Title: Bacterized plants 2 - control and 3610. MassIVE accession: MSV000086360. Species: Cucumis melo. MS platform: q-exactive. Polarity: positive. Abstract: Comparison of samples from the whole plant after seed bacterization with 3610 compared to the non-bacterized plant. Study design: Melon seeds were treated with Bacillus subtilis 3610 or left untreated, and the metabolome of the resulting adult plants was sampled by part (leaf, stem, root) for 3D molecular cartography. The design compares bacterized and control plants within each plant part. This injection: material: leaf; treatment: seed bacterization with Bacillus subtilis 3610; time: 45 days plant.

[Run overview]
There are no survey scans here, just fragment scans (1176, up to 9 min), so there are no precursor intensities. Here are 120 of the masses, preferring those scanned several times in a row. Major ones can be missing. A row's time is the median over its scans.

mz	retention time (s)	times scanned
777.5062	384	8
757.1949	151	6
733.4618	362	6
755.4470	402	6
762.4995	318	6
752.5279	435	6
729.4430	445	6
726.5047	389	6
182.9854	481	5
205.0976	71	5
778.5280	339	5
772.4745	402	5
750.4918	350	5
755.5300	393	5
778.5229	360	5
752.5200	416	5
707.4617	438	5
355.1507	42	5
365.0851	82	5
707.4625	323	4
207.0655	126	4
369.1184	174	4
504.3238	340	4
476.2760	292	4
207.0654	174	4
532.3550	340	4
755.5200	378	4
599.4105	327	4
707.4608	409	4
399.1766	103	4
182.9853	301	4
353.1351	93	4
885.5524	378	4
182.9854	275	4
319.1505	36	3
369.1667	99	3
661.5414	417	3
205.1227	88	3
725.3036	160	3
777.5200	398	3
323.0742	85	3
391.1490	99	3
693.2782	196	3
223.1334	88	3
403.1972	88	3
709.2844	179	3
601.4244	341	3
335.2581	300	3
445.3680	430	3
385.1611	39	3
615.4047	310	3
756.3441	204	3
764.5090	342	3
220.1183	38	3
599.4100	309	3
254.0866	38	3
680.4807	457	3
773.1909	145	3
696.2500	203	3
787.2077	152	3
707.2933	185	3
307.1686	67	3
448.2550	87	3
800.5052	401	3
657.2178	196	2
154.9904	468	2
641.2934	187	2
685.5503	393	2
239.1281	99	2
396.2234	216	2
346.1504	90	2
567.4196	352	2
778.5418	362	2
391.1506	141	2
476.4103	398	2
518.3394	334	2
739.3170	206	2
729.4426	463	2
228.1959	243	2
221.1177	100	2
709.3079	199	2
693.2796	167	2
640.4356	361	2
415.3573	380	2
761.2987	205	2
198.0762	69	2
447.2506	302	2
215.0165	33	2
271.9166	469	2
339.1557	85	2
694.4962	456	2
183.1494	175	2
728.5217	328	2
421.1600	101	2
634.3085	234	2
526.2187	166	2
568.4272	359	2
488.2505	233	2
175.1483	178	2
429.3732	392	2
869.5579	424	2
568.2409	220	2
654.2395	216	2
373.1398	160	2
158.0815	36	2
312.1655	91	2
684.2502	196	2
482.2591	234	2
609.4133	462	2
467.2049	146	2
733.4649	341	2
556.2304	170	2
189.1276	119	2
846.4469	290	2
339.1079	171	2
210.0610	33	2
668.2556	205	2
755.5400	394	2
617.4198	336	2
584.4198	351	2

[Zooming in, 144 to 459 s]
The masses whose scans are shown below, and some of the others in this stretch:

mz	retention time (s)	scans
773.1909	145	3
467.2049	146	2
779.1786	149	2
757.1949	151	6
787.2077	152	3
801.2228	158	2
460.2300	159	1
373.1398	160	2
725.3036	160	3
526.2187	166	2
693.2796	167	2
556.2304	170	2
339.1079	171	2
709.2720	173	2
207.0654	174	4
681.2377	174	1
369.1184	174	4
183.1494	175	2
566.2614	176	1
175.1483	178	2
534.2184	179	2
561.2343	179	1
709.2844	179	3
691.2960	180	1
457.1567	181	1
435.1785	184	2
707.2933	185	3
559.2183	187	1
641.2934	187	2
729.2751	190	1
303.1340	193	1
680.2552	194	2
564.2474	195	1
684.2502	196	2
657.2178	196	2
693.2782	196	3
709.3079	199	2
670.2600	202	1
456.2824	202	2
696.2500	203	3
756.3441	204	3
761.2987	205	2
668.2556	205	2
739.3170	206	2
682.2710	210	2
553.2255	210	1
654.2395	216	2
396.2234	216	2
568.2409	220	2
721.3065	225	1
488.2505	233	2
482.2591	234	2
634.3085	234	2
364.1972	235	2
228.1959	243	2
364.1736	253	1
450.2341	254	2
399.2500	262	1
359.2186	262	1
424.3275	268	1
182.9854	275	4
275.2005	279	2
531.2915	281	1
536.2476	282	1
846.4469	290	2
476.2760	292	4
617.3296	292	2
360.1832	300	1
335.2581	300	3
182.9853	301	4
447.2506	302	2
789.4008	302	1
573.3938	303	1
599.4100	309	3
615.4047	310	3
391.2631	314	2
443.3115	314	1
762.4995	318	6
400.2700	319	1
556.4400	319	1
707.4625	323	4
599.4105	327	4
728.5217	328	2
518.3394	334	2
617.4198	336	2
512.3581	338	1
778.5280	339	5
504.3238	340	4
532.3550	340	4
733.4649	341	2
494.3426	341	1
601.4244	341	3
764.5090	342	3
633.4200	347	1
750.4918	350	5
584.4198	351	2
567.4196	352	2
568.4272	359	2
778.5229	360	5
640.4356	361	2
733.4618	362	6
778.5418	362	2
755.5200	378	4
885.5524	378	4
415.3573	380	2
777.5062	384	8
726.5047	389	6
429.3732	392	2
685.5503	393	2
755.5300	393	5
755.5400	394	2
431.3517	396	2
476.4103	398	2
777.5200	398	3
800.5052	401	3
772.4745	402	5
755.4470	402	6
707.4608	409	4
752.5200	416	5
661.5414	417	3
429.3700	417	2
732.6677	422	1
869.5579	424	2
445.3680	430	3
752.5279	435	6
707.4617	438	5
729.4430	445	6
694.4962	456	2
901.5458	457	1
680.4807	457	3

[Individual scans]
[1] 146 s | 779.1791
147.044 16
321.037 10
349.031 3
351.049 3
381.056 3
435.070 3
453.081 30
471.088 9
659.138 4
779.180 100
[M+Na]+ of C36H36O18: Isoorientin 2''-[p-coumaroyl-(->6)-glucoside], O=C(C=Cc1ccc(O)cc1)OCC1OC(OC2C(c3c(O)cc4oc(-c5ccc(O)c(O)c5)cc(=O)c4c3O)OC(CO)C(O)C2O)C(O)C(O)C1O, or an isomer much like it. Estimated probability 0.97.
Fragment ions:
147.044 C9H7O2+
321.037 C16H10NaO6+
349.031 C17H10NaO7+
471.088 C21H20NaO11+
779.180 precursor
Structure candidates for C36H36O18 [M+Na]+, most likely first:
25% Isoorientin 2''-[p-coumaroyl-(->6)-glucoside], O=C(C=Cc1ccc(O)cc1)OCC1OC(OC2C(c3c(O)cc4oc(-c5ccc(O)c(O)c5)cc(=O)c4c3O)OC(CO)C(O)C2O)C(O)C(O)C1O
75% none of these

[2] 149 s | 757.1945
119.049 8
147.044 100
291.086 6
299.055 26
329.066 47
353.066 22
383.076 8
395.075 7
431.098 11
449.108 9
Appears at about the same time as scan 1, and the two masses fit one molecule, C36H36O18, as [M+Na]+ there and [M+H]+ here. That would make the ion C36H37O18+.
Fragment ions:
119.049 C8H7O+
147.044 C9H7O2+
291.086 C15H15O6+
299.055 C16H11O6+
329.066 C17H13O7+
353.066 C19H13O7+
383.076 C20H15O8+
431.098 C21H19O10+
449.108 C21H21O11+

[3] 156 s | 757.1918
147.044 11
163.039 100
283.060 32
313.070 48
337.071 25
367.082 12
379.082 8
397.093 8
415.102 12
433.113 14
Comes out with scan 1, and together they fit one molecule, C36H36O18, as [M+Na]+ there and [M+H]+ here. Without that clue: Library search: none. Formula candidates: C43H33O13+ 0.55. The first would be C43H32O13 as [M+H]+. Under C43H33O13+: assigned product ions: 433.113 C21H21O10+, 415.102 C21H19O9+, 397.093 C21H17O8+, 379.082 C21H15O7+, 367.082 C20H15O7+, 337.071 C19H13O6+, 313.070 C17H13O6+, 283.060 C16H11O5+, 163.039 C9H7O3+, 147.044 C9H7O2+.

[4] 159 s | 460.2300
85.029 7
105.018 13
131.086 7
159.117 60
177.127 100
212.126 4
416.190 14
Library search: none. Formula candidates: C20H34N3O9+ 0.26. By mass alone: 159.117 C12H15+, 131.086 C10H11+, 105.018 C3H5O4+, 85.029 C4H5O2+.

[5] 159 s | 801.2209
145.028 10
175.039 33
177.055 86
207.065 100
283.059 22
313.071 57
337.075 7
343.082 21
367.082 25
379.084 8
[M+H]+ of C38H40O19; a weak lead is 6'''-O-Sinapoylsaponarin, COc1cc(C=CC(=O)OCC2OC(Oc3cc4oc(-c5ccc(O)cc5)cc(=O)c4c(O)c3C3OC(CO)C(O)C(O)C3O)C(O)C(O)C2O)cc(OC)c1O or something close to it. Estimated probability 0.52.
Fragment ions:
145.028 C9H5O2+
175.039 C10H7O3+
177.055 C10H9O3+
207.065 C11H11O4+
313.071 C17H13O6+
343.082 C18H15O7+
367.082 C20H15O7+
Structure candidates for C38H40O19 [M+H]+, most likely first:
14% 6'''-O-Sinapoylsaponarin, COc1cc(C=CC(=O)OCC2OC(Oc3cc4oc(-c5ccc(O)cc5)cc(=O)c4c(O)c3C3OC(CO)C(O)C(O)C3O)C(O)C(O)C2O)cc(OC)c1O
9% 2''-O-(6-sinapoylglucosyl)isovitexin, COc1cc(C=CC(=O)OCC2OC(OC3C(c4c(O)cc5oc(-c6ccc(O)cc6)cc(=O)c5c4O)OC(CO)C(O)C3O)C(O)C(O)C2O)cc(OC)c1O
77% none of these

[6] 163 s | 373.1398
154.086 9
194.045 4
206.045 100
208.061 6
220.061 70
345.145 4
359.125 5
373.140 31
Best ion formula, uncertain: C19H21N2O6+. Estimated probability 0.83.
Fragment ions:
154.086 C8H12NO2+
194.045 C9H8NO4+
206.045 C10H8NO4+
208.061 C10H10NO4+
220.061 C11H10NO4+
345.145 C18H21N2O5+ (loss of CO)
359.125 C18H19N2O6+ (loss of CH2)
373.140 precursor

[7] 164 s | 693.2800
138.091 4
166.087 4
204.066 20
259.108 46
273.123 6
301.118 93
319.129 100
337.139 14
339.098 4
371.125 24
Ion C35H41N4O11+, likely [M+H]+ of C35H40N4O11; structure open. Estimated probability 0.70.
Fragment ions:
204.066 C11H10NO3+
259.108 C14H15N2O3+
273.123 C15H17N2O3+
301.118 C16H17N2O4+
319.129 C16H19N2O5+
337.139 C16H21N2O6+
371.125 C19H19N2O6+

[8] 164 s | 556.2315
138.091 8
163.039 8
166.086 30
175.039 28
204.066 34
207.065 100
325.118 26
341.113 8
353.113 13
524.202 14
Best ion formula, uncertain: C28H34N3O9+. Estimated probability 0.51.
Fragment ions:
138.091 C8H12NO+
163.039 C9H7O3+
166.086 C9H12NO2+
175.039 C10H7O3+
204.066 C11H10NO3+
207.065 C11H11O4+
325.118 C18H17N2O4+
341.113 C18H17N2O5+
353.113 C19H17N2O5+
524.202 C27H30N3O8+ (loss of CH4O)

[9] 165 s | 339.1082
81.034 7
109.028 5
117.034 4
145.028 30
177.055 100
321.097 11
[M+H-H2O]+ of C16H20O9; a weak lead is HY-N2723, COc1cc(C=CC(=O)OCC2OC(O)C(O)C(O)C2O)ccc1O or something close to it. Estimated probability 0.51.
Fragment ions:
81.034 C5H5O+
109.028 C6H5O2+
117.034 C8H5O+
145.028 C9H5O2+
177.055 C10H9O3+
321.097 C16H17O7+ (loss of H2O)
Structure candidates for C16H20O9 [M+H-H2O]+, most likely first:
15% HY-N2723, COc1cc(C=CC(=O)OCC2OC(O)C(O)C(O)C2O)ccc1O
14% Feruloyl Hexoside, COc1cc(C=CC(=O)OC2OC(CO)C(O)C(O)C2O)ccc1O
71% none of these

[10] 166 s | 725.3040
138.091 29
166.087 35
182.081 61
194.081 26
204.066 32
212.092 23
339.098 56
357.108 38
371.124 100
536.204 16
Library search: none. No confident formula. By mass alone: 138.091 C8H12NO+.

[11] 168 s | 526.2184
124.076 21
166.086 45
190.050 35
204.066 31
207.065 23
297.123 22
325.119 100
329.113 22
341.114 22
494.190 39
Ion C27H32N3O8+, likely [M+H]+ of C27H31N3O8; structure open. Estimated probability 0.83.
Fragment ions:
124.076 C7H10NO+
166.086 C9H12NO2+
190.050 C10H8NO3+
204.066 C11H10NO3+
207.065 C11H11O4+
297.123 C17H17N2O3+
325.119 C18H17N2O4+
329.113 C17H17N2O5+
341.114 C18H17N2O5+

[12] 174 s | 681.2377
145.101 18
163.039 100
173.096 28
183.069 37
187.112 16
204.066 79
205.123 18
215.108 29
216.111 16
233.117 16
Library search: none. No confident formula. By mass alone: 145.101 C11H13+.

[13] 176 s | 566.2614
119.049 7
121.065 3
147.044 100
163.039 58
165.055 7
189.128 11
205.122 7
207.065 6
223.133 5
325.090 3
Best ion formula, uncertain: C28H40NO11+. Estimated probability 0.59.
Fragment ions:
119.049 C8H7O+
147.044 C9H7O2+
163.039 C9H7O3+
165.055 C9H9O3+
189.128 C13H17O+
205.122 C13H17O2+
207.065 C11H11O4+
223.133 C13H19O3+

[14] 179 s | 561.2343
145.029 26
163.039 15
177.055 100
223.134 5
Best ion formula, uncertain: C29H37O11+. This ion alone may not settle the call. Estimated probability 0.86.
Fragment ions:
145.029 C9H5O2+
163.039 C9H7O3+
177.055 C10H9O3+
223.134 C13H19O3+

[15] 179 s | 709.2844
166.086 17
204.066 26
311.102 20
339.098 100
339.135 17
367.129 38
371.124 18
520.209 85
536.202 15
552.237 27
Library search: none. No confident formula.

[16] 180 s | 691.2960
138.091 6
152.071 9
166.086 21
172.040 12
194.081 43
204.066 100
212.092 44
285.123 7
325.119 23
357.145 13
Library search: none. No confident formula. By mass alone: 152.071 C8H10NO2+, 138.091 C8H12NO+.

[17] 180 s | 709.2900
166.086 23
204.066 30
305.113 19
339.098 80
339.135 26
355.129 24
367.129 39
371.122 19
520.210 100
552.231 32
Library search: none. No confident formula.

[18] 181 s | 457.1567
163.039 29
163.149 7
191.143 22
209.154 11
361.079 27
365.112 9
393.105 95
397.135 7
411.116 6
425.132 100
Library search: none. Formula candidates: C18H25N4O10+ 0.48. By mass alone: 163.149 C12H19+.

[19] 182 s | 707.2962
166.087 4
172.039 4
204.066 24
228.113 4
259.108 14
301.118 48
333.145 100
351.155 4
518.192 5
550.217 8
Best ion formula, uncertain: C36H43N4O11+. This scan alone may not settle the call. Estimated probability 0.69.
Fragment ions:
166.087 C9H12NO2+
204.066 C11H10NO3+
259.108 C14H15N2O3+
301.118 C16H17N2O4+
333.145 C17H21N2O5+
351.155 C17H23N2O6+
518.192 C28H28N3O7+

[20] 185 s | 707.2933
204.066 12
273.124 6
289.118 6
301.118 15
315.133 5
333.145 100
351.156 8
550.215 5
Best ion formula, uncertain: C36H43N4O11+. This scan alone may not settle the call. Estimated probability 0.78.
Fragment ions:
204.066 C11H10NO3+
273.124 C15H17N2O3+
289.118 C15H17N2O4+
301.118 C16H17N2O4+
315.133 C17H19N2O4+
333.145 C17H21N2O5+
351.156 C17H23N2O6+

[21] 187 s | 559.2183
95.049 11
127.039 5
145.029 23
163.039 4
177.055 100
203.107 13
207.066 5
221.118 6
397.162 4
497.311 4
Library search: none. Formula candidates: C29H35O11+ 0.86. Under C29H35O11+: fragment formulas: 221.118 C13H17O3+, 207.066 C11H11O4+, 203.107 C13H15O2+, 177.055 C10H9O3+, 145.029 C9H5O2+, 127.039 C6H7O3+, 95.049 C6H7O+.

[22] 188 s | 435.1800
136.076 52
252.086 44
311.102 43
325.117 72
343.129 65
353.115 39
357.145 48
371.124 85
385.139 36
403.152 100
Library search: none. No confident formula. By mass alone: 136.076 C8H10NO+. Commonly read as 136.076 (tyrosine immonium), though other structures fit.

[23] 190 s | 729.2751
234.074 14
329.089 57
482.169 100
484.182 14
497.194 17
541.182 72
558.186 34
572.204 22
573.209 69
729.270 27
Ion C36H42N4NaO11+, likely [M+Na]+ of C36H42N4O11; structure open. This ion alone may not settle the call. Estimated probability 0.71.
Fragment ions:
234.074 C10H13NNaO4+
484.182 C22H30NO11+
729.270 precursor

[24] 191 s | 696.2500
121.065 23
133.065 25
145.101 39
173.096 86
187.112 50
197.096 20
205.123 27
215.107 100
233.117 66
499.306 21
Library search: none. Formula candidates: C32H42NO16+ 0.81. The first would be C32H38O16 as [M+NH4]+. Under C32H42NO16+: peaks explained: 233.117 C14H17O3+, 215.107 C14H15O2+, 205.123 C13H17O2+, 197.096 C14H13O+, 187.112 C13H15O+, 173.096 C12H13O+, 145.101 C11H13+, 133.065 C9H9O+, 121.065 C8H9O+.

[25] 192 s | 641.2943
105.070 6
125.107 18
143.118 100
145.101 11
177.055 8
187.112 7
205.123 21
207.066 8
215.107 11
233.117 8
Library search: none. No confident formula. By mass alone: 145.101 C11H13+, 143.118 C7H15N2O+, 125.107 C7H13N2+, 105.070 C8H9+.

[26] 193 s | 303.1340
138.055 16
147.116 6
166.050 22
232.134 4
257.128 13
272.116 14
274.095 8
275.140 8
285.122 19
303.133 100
Ion C16H19N2O4+, likely [M+H]+ of C16H18N2O4; structure open. Estimated probability 0.84.
Fragment ions:
138.055 C7H8NO2+
147.116 C11H15+
166.050 C8H8NO3+
232.134 C14H18NO2+ (loss of C2HNO2)
257.128 C15H17N2O2+ (loss of CH2O2)
272.116 C15H16N2O3+•
274.095 C14H14N2O4+•
275.140 C15H19N2O3+ (loss of CO)
303.133 precursor

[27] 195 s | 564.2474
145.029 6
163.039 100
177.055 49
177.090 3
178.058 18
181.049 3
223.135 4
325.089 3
Ion C28H38NO11+, likely [M+NH4]+ of C28H34O11; structure open. Estimated probability 0.74.
Fragment ions:
145.029 C9H5O2+
163.039 C9H7O3+
177.055 C10H9O3+

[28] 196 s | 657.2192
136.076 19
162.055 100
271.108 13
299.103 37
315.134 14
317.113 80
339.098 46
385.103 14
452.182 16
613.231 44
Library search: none. No confident formula. Precursor loses CO2 to 613.231. By mass alone: 136.076 C8H10NO+. Commonly read as 136.076 (tyrosine immonium), though other structures fit.

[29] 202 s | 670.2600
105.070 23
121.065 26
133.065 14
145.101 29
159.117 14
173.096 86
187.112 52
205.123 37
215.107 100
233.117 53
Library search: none. No confident formula. By mass alone: 159.117 C12H15+, 145.101 C11H13+, 121.065 C8H9O+, 105.070 C8H9+.

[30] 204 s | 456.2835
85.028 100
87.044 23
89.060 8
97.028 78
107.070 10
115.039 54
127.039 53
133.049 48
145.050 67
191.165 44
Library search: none. No confident formula. By mass alone: 145.050 C6H9O4+, 127.039 C6H7O3+, 115.039 C5H7O3+, 107.070 C4H11O3+, 97.028 C5H5O2+, 89.060 C4H9O2+, 87.044 C4H7O2+, 85.028 C4H5O2+.

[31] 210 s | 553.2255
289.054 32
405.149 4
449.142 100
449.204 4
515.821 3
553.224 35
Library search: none. Formula candidates: C25H38NaO12+ 0.33.

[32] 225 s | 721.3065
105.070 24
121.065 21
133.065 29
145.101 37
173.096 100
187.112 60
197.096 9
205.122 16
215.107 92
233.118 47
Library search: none. Formula candidates: C36H49O15+ 0.56. The first would be C36H48O15 as [M+H]+. Under C36H49O15+: assigned ions: 233.118 C14H17O3+, 215.107 C14H15O2+, 205.122 C13H17O2+, 197.096 C14H13O+, 187.112 C13H15O+, 173.096 C12H13O+, 145.101 C11H13+, 133.065 C9H9O+, 121.065 C8H9O+, 105.070 C8H9+.

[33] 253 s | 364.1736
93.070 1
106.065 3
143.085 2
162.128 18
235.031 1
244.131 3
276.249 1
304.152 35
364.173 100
Best ion formula, uncertain: C17H27NNaO6+. Estimated probability 0.71.
Fragment ions:
93.070 C7H9+
106.065 C7H8N+
143.085 C11H11+
162.128 C11H16N+
244.131 C13H19NNaO2+
304.152 C15H23NNaO4+ (loss of C2H4O2)
364.173 precursor

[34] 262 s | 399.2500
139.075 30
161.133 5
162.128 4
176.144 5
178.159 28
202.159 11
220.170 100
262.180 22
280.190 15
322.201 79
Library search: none. Formula candidates: C20H35N2O6+ 0.70. The first would be C20H34N2O6 as [M+H]+. Under C20H35N2O6+: fragment formulas: 322.201 C18H28NO4+, 280.190 C16H26NO3+, 262.180 C16H24NO2+, 220.170 C14H22NO+, 202.159 C14H20N+, 178.159 C12H20N+, 176.144 C12H18N+, 162.128 C11H16N+, 161.133 C12H17+, 139.075 C8H11O2+.

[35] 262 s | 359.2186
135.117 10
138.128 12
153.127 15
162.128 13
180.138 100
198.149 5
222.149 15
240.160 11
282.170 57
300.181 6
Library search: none. Formula candidates: C17H31N2O6+ 0.52. The first would be C17H30N2O6 as [M+H]+. Under C17H31N2O6+: peaks explained: 300.181 C15H26NO5+, 282.170 C15H24NO4+, 240.160 C13H22NO3+, 222.149 C13H20NO2+, 198.149 C11H20NO2+, 180.138 C11H18NO+, 162.128 C11H16N+, 153.127 C10H17O+, 138.128 C9H16N+, 135.117 C10H15+.

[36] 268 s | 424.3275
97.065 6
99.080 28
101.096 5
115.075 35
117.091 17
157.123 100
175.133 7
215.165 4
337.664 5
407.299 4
Tentatively C=CCOCC(C)OCC(C)OCC(C)OCC(C)OCC(C)OCC(C)O (C21H42O7, [M+NH4]+). Estimated probability 0.62.
Fragment ions:
97.065 C6H9O+
99.080 C6H11O+
101.096 C6H13O+
115.075 C6H11O2+
117.091 C6H13O2+
157.123 C9H17O2+
175.133 C9H19O3+
215.165 C12H23O3+
Structure candidates for C21H42O7 [M+NH4]+, most likely first:
62% C=CCOCC(C)OCC(C)OCC(C)OCC(C)OCC(C)OCC(C)O
38% none of these

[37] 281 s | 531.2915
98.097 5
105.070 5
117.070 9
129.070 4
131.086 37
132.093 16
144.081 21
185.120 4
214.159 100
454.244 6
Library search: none. Formula candidates: C25H43N2O10+ 0.44. By mass alone: 144.081 C10H10N+, 131.086 C10H11+, 117.070 C9H9+, 98.097 C6H12N+.

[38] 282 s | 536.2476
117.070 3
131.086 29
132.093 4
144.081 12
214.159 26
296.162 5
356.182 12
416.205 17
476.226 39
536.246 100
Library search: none. No confident formula. Precursor loses C2H4O2 to 476.226, C6H12O6 to 356.182. By mass alone: 144.081 C10H10N+, 131.086 C10H11+, 117.070 C9H9+.

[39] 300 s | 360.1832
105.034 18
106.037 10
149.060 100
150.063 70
Best ion formula, uncertain: C20H26NO5+. Estimated probability 0.53.
Fragment ions:
105.034 C7H5O+
149.060 C9H9O2+

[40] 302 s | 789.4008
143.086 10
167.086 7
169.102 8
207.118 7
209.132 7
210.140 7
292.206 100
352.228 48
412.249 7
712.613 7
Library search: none. No confident formula. By mass alone: 169.102 C13H13+, 143.086 C11H11+.

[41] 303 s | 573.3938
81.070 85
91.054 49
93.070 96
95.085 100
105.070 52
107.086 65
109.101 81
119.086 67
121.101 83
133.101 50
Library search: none. Formula candidates: C38H53O4+ 0.79. Under C38H53O4+: assigned ions: 133.101 C10H13+, 121.101 C9H13+, 119.086 C9H11+, 109.101 C8H13+, 107.086 C8H11+, 105.070 C8H9+, 95.085 C7H11+, 93.070 C7H9+, 91.054 C7H7+, 81.070 C6H9+.

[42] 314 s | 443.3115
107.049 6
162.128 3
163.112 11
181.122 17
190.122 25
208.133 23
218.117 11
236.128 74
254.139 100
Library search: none. Formula candidates: C23H43N2O6+ 0.69. The first would be C23H42N2O6 as [M+H]+. Under C23H43N2O6+: assigned product ions: 254.139 C13H20NO4+, 236.128 C13H18NO3+, 218.117 C13H16NO2+, 208.133 C12H18NO2+, 190.122 C12H16NO+, 181.122 C11H17O2+, 163.112 C11H15O+, 107.049 C7H7O+.

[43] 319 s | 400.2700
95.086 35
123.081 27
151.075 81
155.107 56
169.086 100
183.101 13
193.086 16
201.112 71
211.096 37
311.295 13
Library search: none. Formula candidates: C21H38NO6+ 0.80. Under C21H38NO6+: assigned ions: 211.096 C11H15O4+, 201.112 C10H17O4+, 193.086 C11H13O3+, 183.101 C10H15O3+, 169.086 C9H13O3+, 155.107 C9H15O2+, 151.075 C9H11O2+, 123.081 C8H11O+, 95.086 C7H11+.

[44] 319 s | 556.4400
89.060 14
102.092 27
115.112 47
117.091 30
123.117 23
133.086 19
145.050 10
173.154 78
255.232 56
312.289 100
Best ion formula, uncertain: C28H62NO9+. This scan alone may not settle the call. Estimated probability 0.83.
Fragment ions:
89.060 C4H9O2+
115.112 C7H15O+
117.091 C6H13O2+
123.117 C9H15+
133.086 C6H13O3+
145.050 C6H9O4+
173.154 C10H21O2+
255.232 C16H31O2+

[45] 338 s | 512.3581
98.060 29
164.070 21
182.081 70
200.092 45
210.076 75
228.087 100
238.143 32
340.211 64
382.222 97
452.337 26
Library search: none. No confident formula. Precursor loses C2H4O2 to 452.337. By mass alone: 98.060 C5H8NO+.

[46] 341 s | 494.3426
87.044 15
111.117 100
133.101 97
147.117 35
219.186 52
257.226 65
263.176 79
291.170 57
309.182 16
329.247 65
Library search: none. No confident formula. By mass alone: 147.117 C11H15+, 133.101 C10H13+, 111.117 C8H15+, 87.044 C4H7O2+.

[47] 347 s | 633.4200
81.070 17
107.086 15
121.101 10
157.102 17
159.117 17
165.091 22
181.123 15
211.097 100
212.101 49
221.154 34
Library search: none. No confident formula. By mass alone: 159.117 C12H15+, 157.102 C12H13+, 121.101 C9H13+, 107.086 C8H11+, 81.070 C6H9+.

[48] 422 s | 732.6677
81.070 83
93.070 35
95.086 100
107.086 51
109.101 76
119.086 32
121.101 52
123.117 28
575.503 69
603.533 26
Ion C50H86NO2+, likely [M+NH4]+ of C50H82O2; structure open. Estimated probability 0.75.
Fragment ions:
81.070 C6H9+
93.070 C7H9+
95.086 C7H11+
107.086 C8H11+
109.101 C8H13+
119.086 C9H11+
121.101 C9H13+
123.117 C9H15+

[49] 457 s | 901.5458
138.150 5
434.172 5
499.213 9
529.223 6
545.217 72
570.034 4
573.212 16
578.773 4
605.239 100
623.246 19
Ion C55H73N4O7+, likely [M+H]+ of C55H72N4O7; structure open. Estimated probability 0.86.
Fragment ions:
434.172 C24H24N3O5+
545.217 C33H29N4O4+
573.212 C34H29N4O5+
605.239 C35H33N4O6+

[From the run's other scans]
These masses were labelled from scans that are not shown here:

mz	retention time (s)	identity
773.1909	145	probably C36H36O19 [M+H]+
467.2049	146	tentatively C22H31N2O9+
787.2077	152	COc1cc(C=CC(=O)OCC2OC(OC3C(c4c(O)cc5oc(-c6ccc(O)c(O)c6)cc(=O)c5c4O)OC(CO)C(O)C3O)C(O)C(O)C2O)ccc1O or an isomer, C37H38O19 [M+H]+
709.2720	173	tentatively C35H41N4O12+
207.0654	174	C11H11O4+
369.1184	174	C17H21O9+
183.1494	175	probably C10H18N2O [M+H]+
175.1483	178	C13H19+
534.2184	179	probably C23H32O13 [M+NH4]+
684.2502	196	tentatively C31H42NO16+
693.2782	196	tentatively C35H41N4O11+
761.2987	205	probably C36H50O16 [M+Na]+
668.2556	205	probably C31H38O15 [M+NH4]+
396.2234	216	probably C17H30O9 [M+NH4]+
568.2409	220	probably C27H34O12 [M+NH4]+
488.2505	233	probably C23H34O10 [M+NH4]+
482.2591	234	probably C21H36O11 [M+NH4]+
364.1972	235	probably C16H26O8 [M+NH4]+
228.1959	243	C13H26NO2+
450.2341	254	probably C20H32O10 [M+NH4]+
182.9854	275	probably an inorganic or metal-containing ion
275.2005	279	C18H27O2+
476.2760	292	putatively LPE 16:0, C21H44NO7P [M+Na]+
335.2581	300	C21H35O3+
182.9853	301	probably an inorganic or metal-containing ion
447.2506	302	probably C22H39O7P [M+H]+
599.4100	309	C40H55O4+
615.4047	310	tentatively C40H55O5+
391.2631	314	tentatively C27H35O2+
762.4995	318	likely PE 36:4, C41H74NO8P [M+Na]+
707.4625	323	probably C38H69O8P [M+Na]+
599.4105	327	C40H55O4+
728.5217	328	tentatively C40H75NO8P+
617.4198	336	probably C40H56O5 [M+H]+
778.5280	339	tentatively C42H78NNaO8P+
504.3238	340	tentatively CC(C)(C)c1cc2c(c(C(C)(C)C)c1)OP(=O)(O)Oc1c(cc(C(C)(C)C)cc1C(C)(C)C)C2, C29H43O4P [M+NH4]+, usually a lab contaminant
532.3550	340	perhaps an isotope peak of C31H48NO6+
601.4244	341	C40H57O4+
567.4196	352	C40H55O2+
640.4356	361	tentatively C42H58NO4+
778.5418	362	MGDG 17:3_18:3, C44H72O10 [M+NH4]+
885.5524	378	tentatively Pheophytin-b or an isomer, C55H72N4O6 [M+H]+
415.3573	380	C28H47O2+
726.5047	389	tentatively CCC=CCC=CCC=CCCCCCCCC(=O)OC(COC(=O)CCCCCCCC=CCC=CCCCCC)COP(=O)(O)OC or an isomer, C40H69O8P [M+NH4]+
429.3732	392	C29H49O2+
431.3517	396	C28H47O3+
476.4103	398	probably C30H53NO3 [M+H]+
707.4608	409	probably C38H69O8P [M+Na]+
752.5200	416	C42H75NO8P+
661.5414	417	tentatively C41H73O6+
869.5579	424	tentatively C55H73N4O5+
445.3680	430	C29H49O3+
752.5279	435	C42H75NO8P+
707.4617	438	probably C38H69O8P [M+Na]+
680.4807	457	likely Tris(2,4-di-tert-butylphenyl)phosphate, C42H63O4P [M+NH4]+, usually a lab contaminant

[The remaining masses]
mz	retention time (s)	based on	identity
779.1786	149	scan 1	Isoorientin 2''-[p-coumaroyl-(->6)-glucoside] or an isomer, C36H36O18 [M+Na]+
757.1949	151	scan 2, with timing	probably [M+H]+ of the molecule that gives 779.1786 (C36H36O18)
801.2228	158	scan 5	tentatively 6'''-O-Sinapoylsaponarin or an isomer, C38H40O19 [M+H]+
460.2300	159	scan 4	no label
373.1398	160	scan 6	tentatively C19H21N2O6+
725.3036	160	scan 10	no label
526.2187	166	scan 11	probably C27H31N3O8 [M+H]+
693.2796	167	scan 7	probably C35H40N4O11 [M+H]+
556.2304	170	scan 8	tentatively C28H34N3O9+
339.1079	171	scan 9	tentatively HY-N2723 or an isomer, C16H20O9 [M+H-H2O]+
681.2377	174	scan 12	no label
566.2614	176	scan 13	tentatively C28H40NO11+
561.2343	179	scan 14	tentatively C29H37O11+
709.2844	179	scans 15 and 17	no label
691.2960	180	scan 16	no label
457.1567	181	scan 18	no label
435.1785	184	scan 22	no label
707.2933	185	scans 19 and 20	tentatively C36H43N4O11+
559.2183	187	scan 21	no label
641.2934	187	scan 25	no label
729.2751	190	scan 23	probably C36H42N4O11 [M+Na]+
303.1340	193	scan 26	probably C16H18N2O4 [M+H]+
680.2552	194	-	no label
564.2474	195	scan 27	probably C28H34O11 [M+NH4]+
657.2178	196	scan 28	no label
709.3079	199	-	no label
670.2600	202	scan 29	no label
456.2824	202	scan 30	no label
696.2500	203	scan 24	no label
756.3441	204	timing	probably [M+NH4]+ of the molecule that gives 761.2987 (C36H50O16)
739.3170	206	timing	probably [M+H]+ of the molecule that gives 761.2987 (C36H50O16)
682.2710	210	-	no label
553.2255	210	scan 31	no label
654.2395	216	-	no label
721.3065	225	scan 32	no label
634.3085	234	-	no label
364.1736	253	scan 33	tentatively C17H27NNaO6+
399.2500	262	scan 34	no label
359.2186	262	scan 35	no label
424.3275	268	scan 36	tentatively C=CCOCC(C)OCC(C)OCC(C)OCC(C)OCC(C)OCC(C)O, C21H42O7 [M+NH4]+, usually a lab contaminant
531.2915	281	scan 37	no label
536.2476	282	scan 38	no label
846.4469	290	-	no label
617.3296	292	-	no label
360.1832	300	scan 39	tentatively C20H26NO5+
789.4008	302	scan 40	no label
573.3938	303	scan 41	no label
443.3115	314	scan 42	no label
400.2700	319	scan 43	no label
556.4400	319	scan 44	tentatively C28H62NO9+
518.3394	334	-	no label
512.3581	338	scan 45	no label
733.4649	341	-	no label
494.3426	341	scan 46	no label
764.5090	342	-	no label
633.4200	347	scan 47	no label
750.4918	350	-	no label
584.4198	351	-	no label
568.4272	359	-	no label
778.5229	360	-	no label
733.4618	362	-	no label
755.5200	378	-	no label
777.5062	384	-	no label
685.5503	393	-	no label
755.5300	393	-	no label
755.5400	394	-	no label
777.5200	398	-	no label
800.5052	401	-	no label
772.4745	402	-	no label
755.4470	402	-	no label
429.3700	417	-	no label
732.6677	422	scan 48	probably C50H82O2 [M+NH4]+
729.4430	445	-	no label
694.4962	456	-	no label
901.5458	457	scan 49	probably C55H72N4O7 [M+H]+

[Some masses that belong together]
- At 149 s, 2 masses probably come from one molecule, Isoorientin 2''-[p-coumaroyl-(->6)-glucoside] or an isomer (C36H36O18): 779.1786 [M+Na]+ and 757.1949 [M+H]+.
- At 205 s, 3 masses probably come from one molecule, C36H50O16: 761.2987 [M+Na]+, 739.3170 [M+H]+ and 756.3441 [M+NH4]+.